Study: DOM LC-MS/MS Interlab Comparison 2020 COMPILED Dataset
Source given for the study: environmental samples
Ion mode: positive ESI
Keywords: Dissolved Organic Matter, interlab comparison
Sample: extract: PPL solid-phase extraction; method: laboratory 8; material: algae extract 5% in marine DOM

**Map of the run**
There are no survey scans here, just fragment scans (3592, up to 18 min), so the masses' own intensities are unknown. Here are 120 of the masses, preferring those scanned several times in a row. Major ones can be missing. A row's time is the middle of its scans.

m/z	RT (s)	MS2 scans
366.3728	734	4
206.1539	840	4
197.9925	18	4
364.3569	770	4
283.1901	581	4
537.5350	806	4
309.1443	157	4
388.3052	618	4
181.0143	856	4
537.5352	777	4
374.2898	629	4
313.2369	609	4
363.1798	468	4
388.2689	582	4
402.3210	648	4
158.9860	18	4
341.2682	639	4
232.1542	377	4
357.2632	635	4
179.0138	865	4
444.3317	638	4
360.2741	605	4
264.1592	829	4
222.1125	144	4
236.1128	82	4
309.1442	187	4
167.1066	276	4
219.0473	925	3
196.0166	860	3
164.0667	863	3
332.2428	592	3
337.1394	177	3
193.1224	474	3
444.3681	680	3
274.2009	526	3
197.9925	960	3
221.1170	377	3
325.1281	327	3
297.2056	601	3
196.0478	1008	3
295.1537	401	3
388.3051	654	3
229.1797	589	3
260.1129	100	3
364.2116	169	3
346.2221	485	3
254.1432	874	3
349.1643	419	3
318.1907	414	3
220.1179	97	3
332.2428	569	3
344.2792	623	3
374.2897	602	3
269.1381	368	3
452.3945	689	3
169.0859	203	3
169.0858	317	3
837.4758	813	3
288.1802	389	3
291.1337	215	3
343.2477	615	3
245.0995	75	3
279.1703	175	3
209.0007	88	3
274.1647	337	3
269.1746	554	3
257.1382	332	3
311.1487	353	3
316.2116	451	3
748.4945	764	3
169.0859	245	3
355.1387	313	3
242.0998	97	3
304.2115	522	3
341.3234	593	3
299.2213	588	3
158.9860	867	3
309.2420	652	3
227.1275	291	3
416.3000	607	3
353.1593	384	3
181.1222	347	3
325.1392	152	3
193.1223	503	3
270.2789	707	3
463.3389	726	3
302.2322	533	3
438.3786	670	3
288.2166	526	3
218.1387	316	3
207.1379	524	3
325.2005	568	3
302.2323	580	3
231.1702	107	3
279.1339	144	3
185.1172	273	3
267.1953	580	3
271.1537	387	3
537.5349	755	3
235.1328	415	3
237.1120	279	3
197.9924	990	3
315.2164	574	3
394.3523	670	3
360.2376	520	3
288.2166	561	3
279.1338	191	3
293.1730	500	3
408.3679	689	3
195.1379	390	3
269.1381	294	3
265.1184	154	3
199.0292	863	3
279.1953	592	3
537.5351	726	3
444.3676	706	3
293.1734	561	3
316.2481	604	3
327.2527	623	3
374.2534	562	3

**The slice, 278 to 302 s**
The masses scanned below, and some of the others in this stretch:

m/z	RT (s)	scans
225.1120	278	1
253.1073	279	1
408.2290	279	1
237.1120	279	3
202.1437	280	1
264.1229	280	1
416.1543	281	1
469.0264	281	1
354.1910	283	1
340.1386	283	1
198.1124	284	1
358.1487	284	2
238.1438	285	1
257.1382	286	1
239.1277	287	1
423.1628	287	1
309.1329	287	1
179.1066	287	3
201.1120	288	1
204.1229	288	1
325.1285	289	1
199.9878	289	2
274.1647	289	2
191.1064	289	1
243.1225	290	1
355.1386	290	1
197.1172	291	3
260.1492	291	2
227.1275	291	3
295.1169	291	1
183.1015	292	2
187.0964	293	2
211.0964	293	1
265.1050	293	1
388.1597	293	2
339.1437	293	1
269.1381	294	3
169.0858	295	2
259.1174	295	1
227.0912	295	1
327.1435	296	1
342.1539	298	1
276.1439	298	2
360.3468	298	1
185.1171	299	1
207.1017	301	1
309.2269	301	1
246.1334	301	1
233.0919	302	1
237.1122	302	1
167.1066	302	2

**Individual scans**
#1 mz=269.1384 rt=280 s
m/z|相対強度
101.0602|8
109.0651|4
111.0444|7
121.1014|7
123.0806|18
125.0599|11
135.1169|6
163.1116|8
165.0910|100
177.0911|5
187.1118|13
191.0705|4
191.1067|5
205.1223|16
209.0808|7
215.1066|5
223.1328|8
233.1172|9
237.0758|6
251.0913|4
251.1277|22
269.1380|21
The ion is C14H21O5+. (p = 1.00).
Peaks:
101.0602 C5H9O2+ (C9H12O3 lost)
109.0651 C7H9O+ (C7H12O4 lost)
111.0444 C6H7O2+ (C8H14O3 lost)
121.1014 C9H13+ (C5H8O5 lost)
123.0806 C8H11O+ (C6H10O4 lost)
125.0599 C7H9O2+ (C7H12O3 lost)
135.1169 C10H15+ (C4H6O5 lost)
163.1116 C11H15O+ (C3H6O4 lost)
165.0910 C10H13O2+ (C4H8O3 lost)
177.0911 C11H13O2+ (C3H8O3 lost)
187.1118 C13H15O+
191.0705 C11H11O3+
191.1067 C12H15O2+ (C2H6O3 lost)
205.1223 C13H17O2+ (CH2O2 + H2O lost)
209.0808 C11H13O4+ (C3H8O lost)
215.1066 C14H15O2+ (3 H2O lost)
223.1328 C13H19O3+ (CH2O2 lost)
233.1172 C14H17O3+ (2 H2O lost)
251.1277 C14H19O4+ (H2O lost)
269.1380 C14H21O5+ precursor

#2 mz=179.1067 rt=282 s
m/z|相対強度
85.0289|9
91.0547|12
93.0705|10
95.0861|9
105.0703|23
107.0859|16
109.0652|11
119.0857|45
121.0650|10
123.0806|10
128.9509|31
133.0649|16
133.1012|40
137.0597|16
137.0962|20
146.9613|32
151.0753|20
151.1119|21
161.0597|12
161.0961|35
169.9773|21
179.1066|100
The ion is C11H15O2+. (p = 1.00).
Peaks:
85.0289 C4H5O2+ (C7H10 lost)
91.0547 C7H7+ (C4H8O2 lost)
93.0705 C7H9+ (C4H6O2 lost)
95.0861 C7H11+ (C4H4O2 lost)
105.0703 C8H9+ (C3H6O2 lost)
107.0859 C8H11+ (C3H4O2 lost)
109.0652 C7H9O+ (C4H6O lost)
119.0857 C9H11+ (C2H4O2 lost)
121.0650 C8H9O+ (C3H6O lost)
123.0806 C8H11O+ (C3H4O lost)
133.0649 C9H9O+ (C2H6O lost)
133.1012 C10H13+ (CH2O2 lost)
137.0597 C8H9O2+ (C3H6 lost)
137.0962 C9H13O+ (C2H2O lost)
151.0753 C9H11O2+ (C2H4 lost)
151.1119 C10H15O+ (CO lost)
161.0961 C11H13O+ (H2O lost)
179.1066 C11H15O2+ precursor

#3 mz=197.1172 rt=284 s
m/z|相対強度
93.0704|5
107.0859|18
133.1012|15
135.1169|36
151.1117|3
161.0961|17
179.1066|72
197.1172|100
C11H16O3, seen as [M+H]+. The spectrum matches Loliolide, CC1(C)CC(O)CC2(C)OC(=O)C=C12 (MSI level 2).
Peaks:
93.0704 C7H9+ (C4H8O3 lost)
107.0859 C8H11+ (C3H6O3 lost)
133.1012 C10H13+ (CH2O2 + H2O lost)
135.1169 C10H15+ (CH2O3 lost)
151.1117 C10H15O+ (CH2O2 lost)
161.0961 C11H13O+ (2 H2O lost)
179.1066 C11H15O2+ (H2O lost)
197.1172 C11H17O3+ precursor

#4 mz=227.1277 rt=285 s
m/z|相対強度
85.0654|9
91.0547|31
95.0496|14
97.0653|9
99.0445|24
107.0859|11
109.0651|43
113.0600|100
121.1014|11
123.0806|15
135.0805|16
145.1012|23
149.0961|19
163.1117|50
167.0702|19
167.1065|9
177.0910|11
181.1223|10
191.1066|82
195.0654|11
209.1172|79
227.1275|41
C12H19O4+; most likely C12H18O4 as [M+H]+. No structure assigned. (p = 0.95).
Peaks:
85.0654 C5H9O+ (C7H10O3 lost)
91.0547 C7H7+ (C5H12O4 lost)
95.0496 C6H7O+ (C6H12O3 lost)
97.0653 C6H9O+ (C6H10O3 lost)
99.0445 C5H7O2+ (C7H12O2 lost)
107.0859 C8H11+ (C4H8O4 lost)
109.0651 C7H9O+ (C5H10O3 lost)
113.0600 C6H9O2+ (C6H10O2 lost)
121.1014 C9H13+ (C3H6O4 lost)
123.0806 C8H11O+ (C4H8O3 lost)
135.0805 C9H11O+ (C3H8O3 lost)
145.1012 C11H13+
149.0961 C10H13O+ (C2H6O3 lost)
163.1117 C11H15O+ (CH2O2 + H2O lost)
167.0702 C9H11O3+ (C3H8O lost)
167.1065 C10H15O2+ (C2H4O2 lost)
177.0910 C11H13O2+
181.1223 C11H17O2+ (CH2O2 lost)
191.1066 C12H15O2+ (2 H2O lost)
209.1172 C12H17O3+ (H2O lost)
227.1275 C12H19O4+ precursor

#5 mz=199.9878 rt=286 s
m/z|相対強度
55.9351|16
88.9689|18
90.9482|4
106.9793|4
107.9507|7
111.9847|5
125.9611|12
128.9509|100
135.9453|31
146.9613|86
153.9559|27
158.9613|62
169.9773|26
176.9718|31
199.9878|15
Likely inorganic or metal-containing ion. (p = 0.80)

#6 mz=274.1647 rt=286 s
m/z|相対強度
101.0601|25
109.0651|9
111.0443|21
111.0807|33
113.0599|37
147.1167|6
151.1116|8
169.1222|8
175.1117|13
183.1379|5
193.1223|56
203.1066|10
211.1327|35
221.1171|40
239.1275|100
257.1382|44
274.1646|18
The ion is C13H24NO5+. (p = 1.00).
Peaks:
101.0601 C5H9O2+ (C8H15NO3 lost)
109.0651 C7H9O+ (C6H15NO4 lost)
111.0443 C6H7O2+ (C7H17NO3 lost)
111.0807 C7H11O+ (C6H13NO4 lost)
113.0599 C6H9O2+ (C7H15NO3 lost)
147.1167 C11H15+
151.1116 C10H15O+ (C3H9NO4 lost)
169.1222 C10H17O2+ (C3H7NO3 lost)
175.1117 C12H15O+
183.1379 C11H19O2+ (C2H5NO3 lost)
193.1223 C12H17O2+
203.1066 C13H15O2+
211.1327 C12H19O3+ (CH5NO2 lost)
221.1171 C13H17O3+ (2 H2O + NH3 lost)
239.1275 C13H19O4+ (H2O + NH3 lost)
257.1382 C13H21O5+ (NH3 lost)
274.1646 C13H24NO5+ precursor

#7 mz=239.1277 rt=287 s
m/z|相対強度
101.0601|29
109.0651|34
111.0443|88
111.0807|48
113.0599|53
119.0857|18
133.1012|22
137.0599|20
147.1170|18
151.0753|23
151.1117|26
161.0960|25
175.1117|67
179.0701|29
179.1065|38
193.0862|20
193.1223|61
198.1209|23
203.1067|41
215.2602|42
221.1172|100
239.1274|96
The ion is C13H19O4+. (p = 1.00).
Peaks:
101.0601 C5H9O2+ (C8H10O2 lost)
109.0651 C7H9O+ (C6H10O3 lost)
111.0443 C6H7O2+ (C7H12O2 lost)
111.0807 C7H11O+ (C6H8O3 lost)
113.0599 C6H9O2+ (C7H10O2 lost)
119.0857 C9H11+ (C4H8O4 lost)
133.1012 C10H13+ (C3H6O4 lost)
137.0599 C8H9O2+ (C5H10O2 lost)
147.1170 C11H15+ (C2H4O4 lost)
151.0753 C9H11O2+ (C4H8O2 lost)
151.1117 C10H15O+ (C3H4O3 lost)
161.0960 C11H13O+ (C2H6O3 lost)
175.1117 C12H15O+ (CH2O2 + H2O lost)
179.0701 C10H11O3+ (C3H8O lost)
179.1065 C11H15O2+ (C2H4O2 lost)
193.0862 C11H13O3+ (C2H6O lost)
193.1223 C12H17O2+ (CH2O2 lost)
203.1067 C13H15O2+ (2 H2O lost)
221.1172 C13H17O3+ (H2O lost)
239.1274 C13H19O4+ precursor

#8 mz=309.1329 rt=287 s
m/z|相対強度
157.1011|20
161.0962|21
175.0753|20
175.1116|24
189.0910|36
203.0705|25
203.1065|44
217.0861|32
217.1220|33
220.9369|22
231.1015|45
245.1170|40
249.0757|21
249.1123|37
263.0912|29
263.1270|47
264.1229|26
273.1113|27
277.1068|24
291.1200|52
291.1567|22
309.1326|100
C16H21O6+; most likely C16H20O6 as [M+H]+. No structure assigned. (p = 0.79).
Peaks:
157.1011 C12H13+ (C4H8O6 lost)
161.0962 C11H13O+ (C5H8O5 lost)
175.0753 C11H11O2+ (C5H10O4 lost)
175.1116 C12H15O+ (C4H6O5 lost)
189.0910 C12H13O2+ (C4H8O4 lost)
203.0705 C12H11O3+ (C4H10O3 lost)
203.1065 C13H15O2+ (C3H6O4 lost)
217.0861 C13H13O3+ (C3H8O3 lost)
217.1220 C14H17O2+ (C2H4O4 lost)
231.1015 C14H15O3+ (C2H6O3 lost)
245.1170 C15H17O3+ (CH2O2 + H2O lost)
249.0757 C13H13O5+ (C3H8O lost)
249.1123 C14H17O4+ (C2H4O2 lost)
263.0912 C14H15O5+ (C2H6O lost)
277.1068 C15H17O5+ (CH4O lost)
309.1326 C16H21O6+ precursor

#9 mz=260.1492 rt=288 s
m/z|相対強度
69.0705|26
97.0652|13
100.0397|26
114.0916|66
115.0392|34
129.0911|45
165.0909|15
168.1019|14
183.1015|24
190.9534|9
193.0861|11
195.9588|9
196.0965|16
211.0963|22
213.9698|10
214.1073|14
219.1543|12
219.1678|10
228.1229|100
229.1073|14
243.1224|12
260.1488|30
C12H22NO5+; most likely C12H21NO5 as [M+H]+. No structure assigned. (p = 0.95).
Peaks:
69.0705 C5H9+ (C7H13NO5 lost)
97.0652 C6H9O+ (C6H13NO4 lost)
100.0397 C4H6NO2+ (C8H16O3 lost)
114.0916 C6H12NO+ (C6H10O4 lost)
115.0392 C5H7O3+ (C7H15NO2 lost)
129.0911 C7H13O2+ (C5H9NO3 lost)
165.0909 C10H13O2+
168.1019 C9H14NO2+ (C3H8O3 lost)
183.1015 C10H15O3+ (C2H7NO2 lost)
193.0861 C11H13O3+
196.0965 C10H14NO3+
211.0963 C11H15O4+
214.1073 C10H16NO4+ (C2H6O lost)
228.1229 C11H18NO4+ (CH4O lost)
229.1073 C11H17O5+ (CH5N lost)
243.1224 C12H19O5+ (NH3 lost)
260.1488 C12H22NO5+ precursor

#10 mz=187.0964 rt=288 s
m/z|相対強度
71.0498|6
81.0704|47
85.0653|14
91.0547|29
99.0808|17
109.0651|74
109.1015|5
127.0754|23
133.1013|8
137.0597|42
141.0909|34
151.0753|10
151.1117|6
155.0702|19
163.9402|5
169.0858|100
The ion is C9H15O4+. (p = 1.00).
Peaks:
71.0498 C4H7O+ (C5H8O3 lost)
81.0704 C6H9+ (C3H6O4 lost)
85.0653 C5H9O+ (C4H6O3 lost)
91.0547 C7H7+
99.0808 C6H11O+ (C3H4O3 lost)
109.0651 C7H9O+ (C2H6O3 lost)
109.1015 C8H13+ (CH2O4 lost)
127.0754 C7H11O2+ (C2H4O2 lost)
137.0597 C8H9O2+
141.0909 C8H13O2+ (CH2O2 lost)
151.0753 C9H11O2+ (2 H2O lost)
155.0702 C8H11O3+ (CH4O lost)
169.0858 C9H13O3+ (H2O lost)

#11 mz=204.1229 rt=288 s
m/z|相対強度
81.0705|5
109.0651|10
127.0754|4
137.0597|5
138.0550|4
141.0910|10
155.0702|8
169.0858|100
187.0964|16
The ion is C9H18NO4+. (p = 1.00).
Peaks:
81.0705 C6H9+ (C3H9NO4 lost)
109.0651 C7H9O+
127.0754 C7H11O2+ (C2H7NO2 lost)
137.0597 C8H9O2+
141.0910 C8H13O2+ (CH5NO2 lost)
155.0702 C8H11O3+
169.0858 C9H13O3+ (H2O + NH3 lost)
187.0964 C9H15O4+ (NH3 lost)

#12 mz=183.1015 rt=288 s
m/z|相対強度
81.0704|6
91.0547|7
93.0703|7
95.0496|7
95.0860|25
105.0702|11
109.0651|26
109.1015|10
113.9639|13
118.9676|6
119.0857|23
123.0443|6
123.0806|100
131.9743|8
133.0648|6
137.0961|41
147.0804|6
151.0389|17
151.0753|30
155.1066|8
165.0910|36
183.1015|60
The ion is C10H15O3+. (p = 0.98).
Peaks:
81.0704 C6H9+ (C4H6O3 lost)
91.0547 C7H7+ (C3H8O3 lost)
93.0703 C7H9+ (C3H6O3 lost)
95.0496 C6H7O+ (C4H8O2 lost)
95.0860 C7H11+ (C3H4O3 lost)
105.0702 C8H9+ (C2H6O3 lost)
109.0651 C7H9O+ (C3H6O2 lost)
109.1015 C8H13+ (C2H2O3 lost)
119.0857 C9H11+ (CH2O2 + H2O lost)
123.0443 C7H7O2+ (C3H8O lost)
123.0806 C8H11O+ (C2H4O2 lost)
133.0648 C9H9O+
137.0961 C9H13O+ (CH2O2 lost)
147.0804 C10H11O+ (2 H2O lost)
151.0753 C9H11O2+ (CH4O lost)
155.1066 C9H15O2+ (CO lost)
165.0910 C10H13O2+ (H2O lost)
183.1015 C10H15O3+ precursor

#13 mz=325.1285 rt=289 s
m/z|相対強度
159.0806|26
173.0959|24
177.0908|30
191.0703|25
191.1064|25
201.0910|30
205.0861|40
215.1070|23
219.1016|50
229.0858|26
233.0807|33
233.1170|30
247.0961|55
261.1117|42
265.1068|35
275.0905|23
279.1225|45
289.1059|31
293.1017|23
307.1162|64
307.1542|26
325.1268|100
C16H21O7+; most likely C16H20O7 as [M+H]+. No structure assigned. (p = 0.86).
Peaks:
159.0806 C11H11O+ (C5H10O6 lost)
173.0959 C12H13O+ (C4H8O6 lost)
177.0908 C11H13O2+ (C5H8O5 lost)
191.0703 C11H11O3+ (C5H10O4 lost)
191.1064 C12H15O2+ (C4H6O5 lost)
201.0910 C13H13O2+ (C3H8O5 lost)
205.0861 C12H13O3+ (C4H8O4 lost)
215.1070 C14H15O2+ (C2H6O5 lost)
219.1016 C13H15O3+ (C3H6O4 lost)
229.0858 C14H13O3+
233.0807 C13H13O4+ (C3H8O3 lost)
233.1170 C14H17O3+ (C2H4O4 lost)
247.0961 C14H15O4+ (C2H6O3 lost)
261.1117 C15H17O4+ (CH2O2 + H2O lost)
265.1068 C14H17O5+ (C2H4O2 lost)
279.1225 C15H19O5+ (CH2O2 lost)
293.1017 C15H17O6+ (CH4O lost)
325.1268 C16H21O7+ precursor

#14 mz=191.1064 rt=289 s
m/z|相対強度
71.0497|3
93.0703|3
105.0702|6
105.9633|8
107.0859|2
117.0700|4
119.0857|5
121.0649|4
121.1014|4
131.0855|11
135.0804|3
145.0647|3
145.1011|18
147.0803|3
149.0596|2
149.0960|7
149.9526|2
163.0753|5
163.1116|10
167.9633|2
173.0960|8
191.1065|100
The ion is C12H15O2+. (p = 1.00).
Peaks:
71.0497 C4H7O+ (C8H8O lost)
93.0703 C7H9+ (C5H6O2 lost)
105.0702 C8H9+ (C4H6O2 lost)
107.0859 C8H11+ (C4H4O2 lost)
117.0700 C9H9+ (C3H6O2 lost)
119.0857 C9H11+ (C3H4O2 lost)
121.0649 C8H9O+ (C4H6O lost)
121.1014 C9H13+ (C3H2O2 lost)
131.0855 C10H11+ (C2H4O2 lost)
135.0804 C9H11O+ (C3H4O lost)
145.0647 C10H9O+ (C2H6O lost)
145.1011 C11H13+ (CH2O2 lost)
147.0803 C10H11O+ (C2H4O lost)
149.0596 C9H9O2+ (C3H6 lost)
149.0960 C10H13O+ (C2H2O lost)
163.0753 C10H11O2+ (C2H4 lost)
163.1116 C11H15O+ (CO lost)
173.0960 C12H13O+ (H2O lost)
191.1065 C12H15O2+ precursor

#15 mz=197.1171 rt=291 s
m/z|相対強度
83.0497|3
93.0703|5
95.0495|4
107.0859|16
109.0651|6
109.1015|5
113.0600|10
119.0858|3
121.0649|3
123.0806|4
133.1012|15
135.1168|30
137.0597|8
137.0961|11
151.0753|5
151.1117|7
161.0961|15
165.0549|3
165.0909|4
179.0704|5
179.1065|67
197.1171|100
Level 2: Loliolide | C11H16O3 | [M+H]+ | C12(C)CC(O)CC(C)(C)C1=CC(=O)O2 No standard was run, so an isomer is possible.
Peaks:
83.0497 C5H7O+ (C6H10O2 lost)
93.0703 C7H9+ (C4H8O3 lost)
95.0495 C6H7O+ (C5H10O2 lost)
107.0859 C8H11+ (C3H6O3 lost)
109.0651 C7H9O+ (C4H8O2 lost)
109.1015 C8H13+ (C3H4O3 lost)
113.0600 C6H9O2+ (C5H8O lost)
119.0858 C9H11+ (C2H6O3 lost)
121.0649 C8H9O+ (C3H8O2 lost)
123.0806 C8H11O+ (C3H6O2 lost)
133.1012 C10H13+ (CH2O2 + H2O lost)
135.1168 C10H15+ (CH2O3 lost)
137.0597 C8H9O2+ (C3H8O lost)
137.0961 C9H13O+ (C2H4O2 lost)
151.0753 C9H11O2+ (C2H6O lost)
151.1117 C10H15O+ (CH2O2 lost)
161.0961 C11H13O+ (2 H2O lost)
179.1065 C11H15O2+ (H2O lost)
197.1171 C11H17O3+ precursor

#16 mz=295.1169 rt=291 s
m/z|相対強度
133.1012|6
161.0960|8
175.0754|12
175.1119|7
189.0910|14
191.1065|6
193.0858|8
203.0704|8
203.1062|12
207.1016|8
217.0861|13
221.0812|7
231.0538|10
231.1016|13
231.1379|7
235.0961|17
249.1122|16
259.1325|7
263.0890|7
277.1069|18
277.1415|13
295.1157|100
Precursor loses H2O to 277.1069, CH2O2 to 249.1122, C2H4O2 to 235.0961, CH2O2 + H2O to 231.1016. Low-mass fragments fit 161.0960 C11H13O+, 133.1012 C10H13+.

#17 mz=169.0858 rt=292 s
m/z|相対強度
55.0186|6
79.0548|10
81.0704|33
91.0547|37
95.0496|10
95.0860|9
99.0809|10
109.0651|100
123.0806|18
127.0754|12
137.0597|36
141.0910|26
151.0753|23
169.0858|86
The ion is C9H13O3+. (p = 1.00).
Peaks:
55.0186 C3H3O+ (C6H10O2 lost)
79.0548 C6H7+ (C3H6O3 lost)
81.0704 C6H9+ (C3H4O3 lost)
91.0547 C7H7+ (C2H6O3 lost)
95.0496 C6H7O+ (C3H6O2 lost)
95.0860 C7H11+ (C2H2O3 lost)
99.0809 C6H11O+ (C3H2O2 lost)
109.0651 C7H9O+ (C2H4O2 lost)
123.0806 C8H11O+ (CH2O2 lost)
127.0754 C7H11O2+ (C2H2O lost)
137.0597 C8H9O2+ (CH4O lost)
141.0910 C8H13O2+ (CO lost)
151.0753 C9H11O2+ (H2O lost)
169.0858 C9H13O3+ precursor

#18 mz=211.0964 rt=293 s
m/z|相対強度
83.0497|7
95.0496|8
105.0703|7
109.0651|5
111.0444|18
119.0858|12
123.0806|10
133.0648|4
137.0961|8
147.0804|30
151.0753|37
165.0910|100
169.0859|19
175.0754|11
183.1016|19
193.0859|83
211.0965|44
The ion is C11H15O4+. (p = 1.00).
Peaks:
83.0497 C5H7O+ (C6H8O3 lost)
95.0496 C6H7O+ (C5H8O3 lost)
105.0703 C8H9+ (C3H6O4 lost)
109.0651 C7H9O+ (C4H6O3 lost)
111.0444 C6H7O2+ (C5H8O2 lost)
119.0858 C9H11+ (C2H4O4 lost)
123.0806 C8H11O+ (C3H4O3 lost)
133.0648 C9H9O+ (C2H6O3 lost)
137.0961 C9H13O+ (C2H2O3 lost)
147.0804 C10H11O+ (CH2O2 + H2O lost)
151.0753 C9H11O2+ (C2H4O2 lost)
165.0910 C10H13O2+ (CH2O2 lost)
169.0859 C9H13O3+ (C2H2O lost)
175.0754 C11H11O2+ (2 H2O lost)
183.1016 C10H15O3+ (CO lost)
193.0859 C11H13O3+ (H2O lost)
211.0965 C11H15O4+ precursor

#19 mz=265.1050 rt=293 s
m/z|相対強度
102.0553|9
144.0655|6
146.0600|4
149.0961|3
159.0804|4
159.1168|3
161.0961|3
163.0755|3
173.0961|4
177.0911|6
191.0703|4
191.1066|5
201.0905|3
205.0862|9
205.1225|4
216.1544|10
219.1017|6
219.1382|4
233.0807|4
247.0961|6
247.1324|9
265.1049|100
Tentative composition C12H18NaO5+. Another ion of the same compound would help confirm this.

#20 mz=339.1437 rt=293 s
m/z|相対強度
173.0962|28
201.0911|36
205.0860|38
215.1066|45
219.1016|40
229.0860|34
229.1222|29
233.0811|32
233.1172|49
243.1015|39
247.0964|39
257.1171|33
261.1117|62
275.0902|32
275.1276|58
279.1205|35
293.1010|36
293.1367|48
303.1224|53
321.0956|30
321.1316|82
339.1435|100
C17H23O7+; most likely C17H22O7 as [M+H]+. No structure assigned. (p = 0.98).
Peaks:
173.0962 C12H13O+ (C5H10O6 lost)
201.0911 C13H13O2+ (C4H10O5 lost)
205.0860 C12H13O3+ (C5H10O4 lost)
215.1066 C14H15O2+ (C3H8O5 lost)
219.1016 C13H15O3+ (C4H8O4 lost)
229.0860 C14H13O3+
229.1222 C15H17O2+ (C2H6O5 lost)
233.0811 C13H13O4+ (C4H10O3 lost)
233.1172 C14H17O3+ (C3H6O4 lost)
243.1015 C15H15O3+
247.0964 C14H15O4+ (C3H8O3 lost)
257.1171 C16H17O3+
261.1117 C15H17O4+ (C2H6O3 lost)
275.1276 C16H19O4+ (CH2O2 + H2O lost)
303.1224 C17H19O5+ (2 H2O lost)
339.1435 C17H23O7+ precursor

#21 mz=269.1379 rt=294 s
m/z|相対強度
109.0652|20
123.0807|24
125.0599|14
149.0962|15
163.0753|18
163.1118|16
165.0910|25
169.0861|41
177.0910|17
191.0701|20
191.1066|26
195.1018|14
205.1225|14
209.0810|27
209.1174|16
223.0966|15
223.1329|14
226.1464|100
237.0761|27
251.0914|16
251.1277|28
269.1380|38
C14H21O5+; most likely C14H20O5 as [M+H]+. No structure assigned. (p = 0.93).
Peaks:
109.0652 C7H9O+ (C7H12O4 lost)
123.0807 C8H11O+ (C6H10O4 lost)
125.0599 C7H9O2+ (C7H12O3 lost)
149.0962 C10H13O+ (C4H8O4 lost)
163.0753 C10H11O2+ (C4H10O3 lost)
163.1118 C11H15O+ (C3H6O4 lost)
165.0910 C10H13O2+ (C4H8O3 lost)
169.0861 C9H13O3+ (C5H8O2 lost)
177.0910 C11H13O2+ (C3H8O3 lost)
191.0701 C11H11O3+
191.1066 C12H15O2+ (C2H6O3 lost)
195.1018 C11H15O3+ (C3H6O2 lost)
205.1225 C13H17O2+ (CH2O2 + H2O lost)
209.0810 C11H13O4+ (C3H8O lost)
209.1174 C12H17O3+ (C2H4O2 lost)
223.0966 C12H15O4+ (C2H6O lost)
223.1329 C13H19O3+ (CH2O2 lost)
251.1277 C14H19O4+ (H2O lost)
269.1380 C14H21O5+ precursor

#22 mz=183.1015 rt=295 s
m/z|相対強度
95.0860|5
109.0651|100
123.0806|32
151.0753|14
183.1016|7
The ion is C10H15O3+. (p = 1.00).
Peaks:
95.0860 C7H11+ (C3H4O3 lost)
109.0651 C7H9O+ (C3H6O2 lost)
123.0806 C8H11O+ (C2H4O2 lost)
151.0753 C9H11O2+ (CH4O lost)
183.1016 C10H15O3+ precursor

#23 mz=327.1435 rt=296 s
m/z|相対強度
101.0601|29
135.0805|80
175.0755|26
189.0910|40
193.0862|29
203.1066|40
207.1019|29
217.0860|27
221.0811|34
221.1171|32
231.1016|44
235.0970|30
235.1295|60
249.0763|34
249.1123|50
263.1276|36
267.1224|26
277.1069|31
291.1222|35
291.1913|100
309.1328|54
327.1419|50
Tentative composition C16H23O7+. (p = 0.88).
Peaks:
101.0601 C5H9O2+
135.0805 C9H11O+ (C7H12O6 lost)
175.0755 C11H11O2+ (C5H12O5 lost)
189.0910 C12H13O2+ (C4H10O5 lost)
193.0862 C11H13O3+ (C5H10O4 lost)
203.1066 C13H15O2+ (C3H8O5 lost)
207.1019 C12H15O3+ (C4H8O4 lost)
217.0860 C13H13O3+
221.0811 C12H13O4+ (C4H10O3 lost)
221.1171 C13H17O3+ (C3H6O4 lost)
231.1016 C14H15O3+
235.0970 C13H15O4+ (C3H8O3 lost)
249.0763 C13H13O5+
249.1123 C14H17O4+ (C2H6O3 lost)
263.1276 C15H19O4+ (CH2O2 + H2O lost)
267.1224 C14H19O5+ (C2H4O2 lost)
277.1069 C15H17O5+
327.1419 C16H23O7+ precursor

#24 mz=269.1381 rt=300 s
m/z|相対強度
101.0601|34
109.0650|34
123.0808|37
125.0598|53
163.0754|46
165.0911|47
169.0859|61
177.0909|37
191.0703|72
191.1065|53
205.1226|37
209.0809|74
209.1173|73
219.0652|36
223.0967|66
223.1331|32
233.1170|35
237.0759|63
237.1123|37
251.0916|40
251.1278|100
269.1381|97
The ion is C14H21O5+. (p = 0.99).
Peaks:
101.0601 C5H9O2+ (C9H12O3 lost)
109.0650 C7H9O+ (C7H12O4 lost)
123.0808 C8H11O+ (C6H10O4 lost)
125.0598 C7H9O2+ (C7H12O3 lost)
163.0754 C10H11O2+ (C4H10O3 lost)
165.0911 C10H13O2+ (C4H8O3 lost)
169.0859 C9H13O3+ (C5H8O2 lost)
177.0909 C11H13O2+ (C3H8O3 lost)
191.0703 C11H11O3+
191.1065 C12H15O2+ (C2H6O3 lost)
205.1226 C13H17O2+ (CH2O2 + H2O lost)
209.0809 C11H13O4+ (C3H8O lost)
209.1173 C12H17O3+ (C2H4O2 lost)
223.0967 C12H15O4+ (C2H6O lost)
223.1331 C13H19O3+ (CH2O2 lost)
233.1170 C14H17O3+ (2 H2O lost)
237.1123 C13H17O4+ (CH4O lost)
251.1278 C14H19O4+ (H2O lost)
269.1381 C14H21O5+ precursor

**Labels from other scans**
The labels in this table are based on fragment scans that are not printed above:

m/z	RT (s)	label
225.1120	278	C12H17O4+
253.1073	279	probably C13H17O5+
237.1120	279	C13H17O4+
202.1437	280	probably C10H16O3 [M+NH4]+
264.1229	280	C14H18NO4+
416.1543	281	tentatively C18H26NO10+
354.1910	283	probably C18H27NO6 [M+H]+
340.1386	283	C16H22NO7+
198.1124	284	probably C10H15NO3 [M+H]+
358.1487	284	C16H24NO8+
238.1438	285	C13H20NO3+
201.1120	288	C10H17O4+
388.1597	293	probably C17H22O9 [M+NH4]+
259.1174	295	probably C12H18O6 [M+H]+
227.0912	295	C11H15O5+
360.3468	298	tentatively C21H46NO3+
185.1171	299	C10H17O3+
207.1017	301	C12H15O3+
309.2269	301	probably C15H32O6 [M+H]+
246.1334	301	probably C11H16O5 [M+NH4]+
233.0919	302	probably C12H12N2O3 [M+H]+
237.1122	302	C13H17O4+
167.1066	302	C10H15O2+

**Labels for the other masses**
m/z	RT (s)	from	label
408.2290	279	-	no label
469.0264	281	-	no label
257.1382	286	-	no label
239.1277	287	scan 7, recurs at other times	C13H19O4+ (perhaps background, or a peak's tail)
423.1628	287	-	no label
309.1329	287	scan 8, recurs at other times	probably C16H20O6 [M+H]+ (perhaps background, or a peak's tail)
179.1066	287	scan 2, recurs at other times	C11H15O2+ (perhaps background, or a peak's tail)
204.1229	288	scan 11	C9H18NO4+
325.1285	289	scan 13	probably C16H20O7 [M+H]+
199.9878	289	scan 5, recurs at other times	probably an inorganic or metal-containing ion (perhaps background, or a peak's tail)
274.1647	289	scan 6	C13H24NO5+
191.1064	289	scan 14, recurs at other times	C12H15O2+ (perhaps background, or a peak's tail)
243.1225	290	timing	probably [M+H-NH3]+ of the molecule that gives 260.1492 (C12H21NO5)
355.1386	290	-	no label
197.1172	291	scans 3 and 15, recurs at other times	putatively Loliolide, C11H16O3 [M+H]+ (perhaps background, or a peak's tail)
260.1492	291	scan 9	probably C12H21NO5 [M+H]+
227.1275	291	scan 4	probably C12H18O4 [M+H]+
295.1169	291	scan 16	no label
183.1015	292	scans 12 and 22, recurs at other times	C10H15O3+ (perhaps background, or a peak's tail)
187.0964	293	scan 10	C9H15O4+
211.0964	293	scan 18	C11H15O4+
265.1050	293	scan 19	tentatively C12H18NaO5+
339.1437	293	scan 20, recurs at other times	probably C17H22O7 [M+H]+ (perhaps background, or a peak's tail)
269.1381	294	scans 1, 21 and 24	probably C14H20O5 [M+H]+
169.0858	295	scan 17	C9H13O3+
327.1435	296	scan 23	tentatively C16H23O7+
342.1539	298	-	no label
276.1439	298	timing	probably [M+NH4]+ of the molecule that gives 259.1174 (C12H18O6)

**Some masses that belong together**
- At 291 s, 2 masses probably come from one molecule, C12H21NO5: 260.1492 [M+H]+ and 243.1225 [M+H-NH3]+.
- At 295 s, 2 masses probably come from one molecule, C12H18O6: 259.1174 [M+H]+ and 276.1439 [M+NH4]+.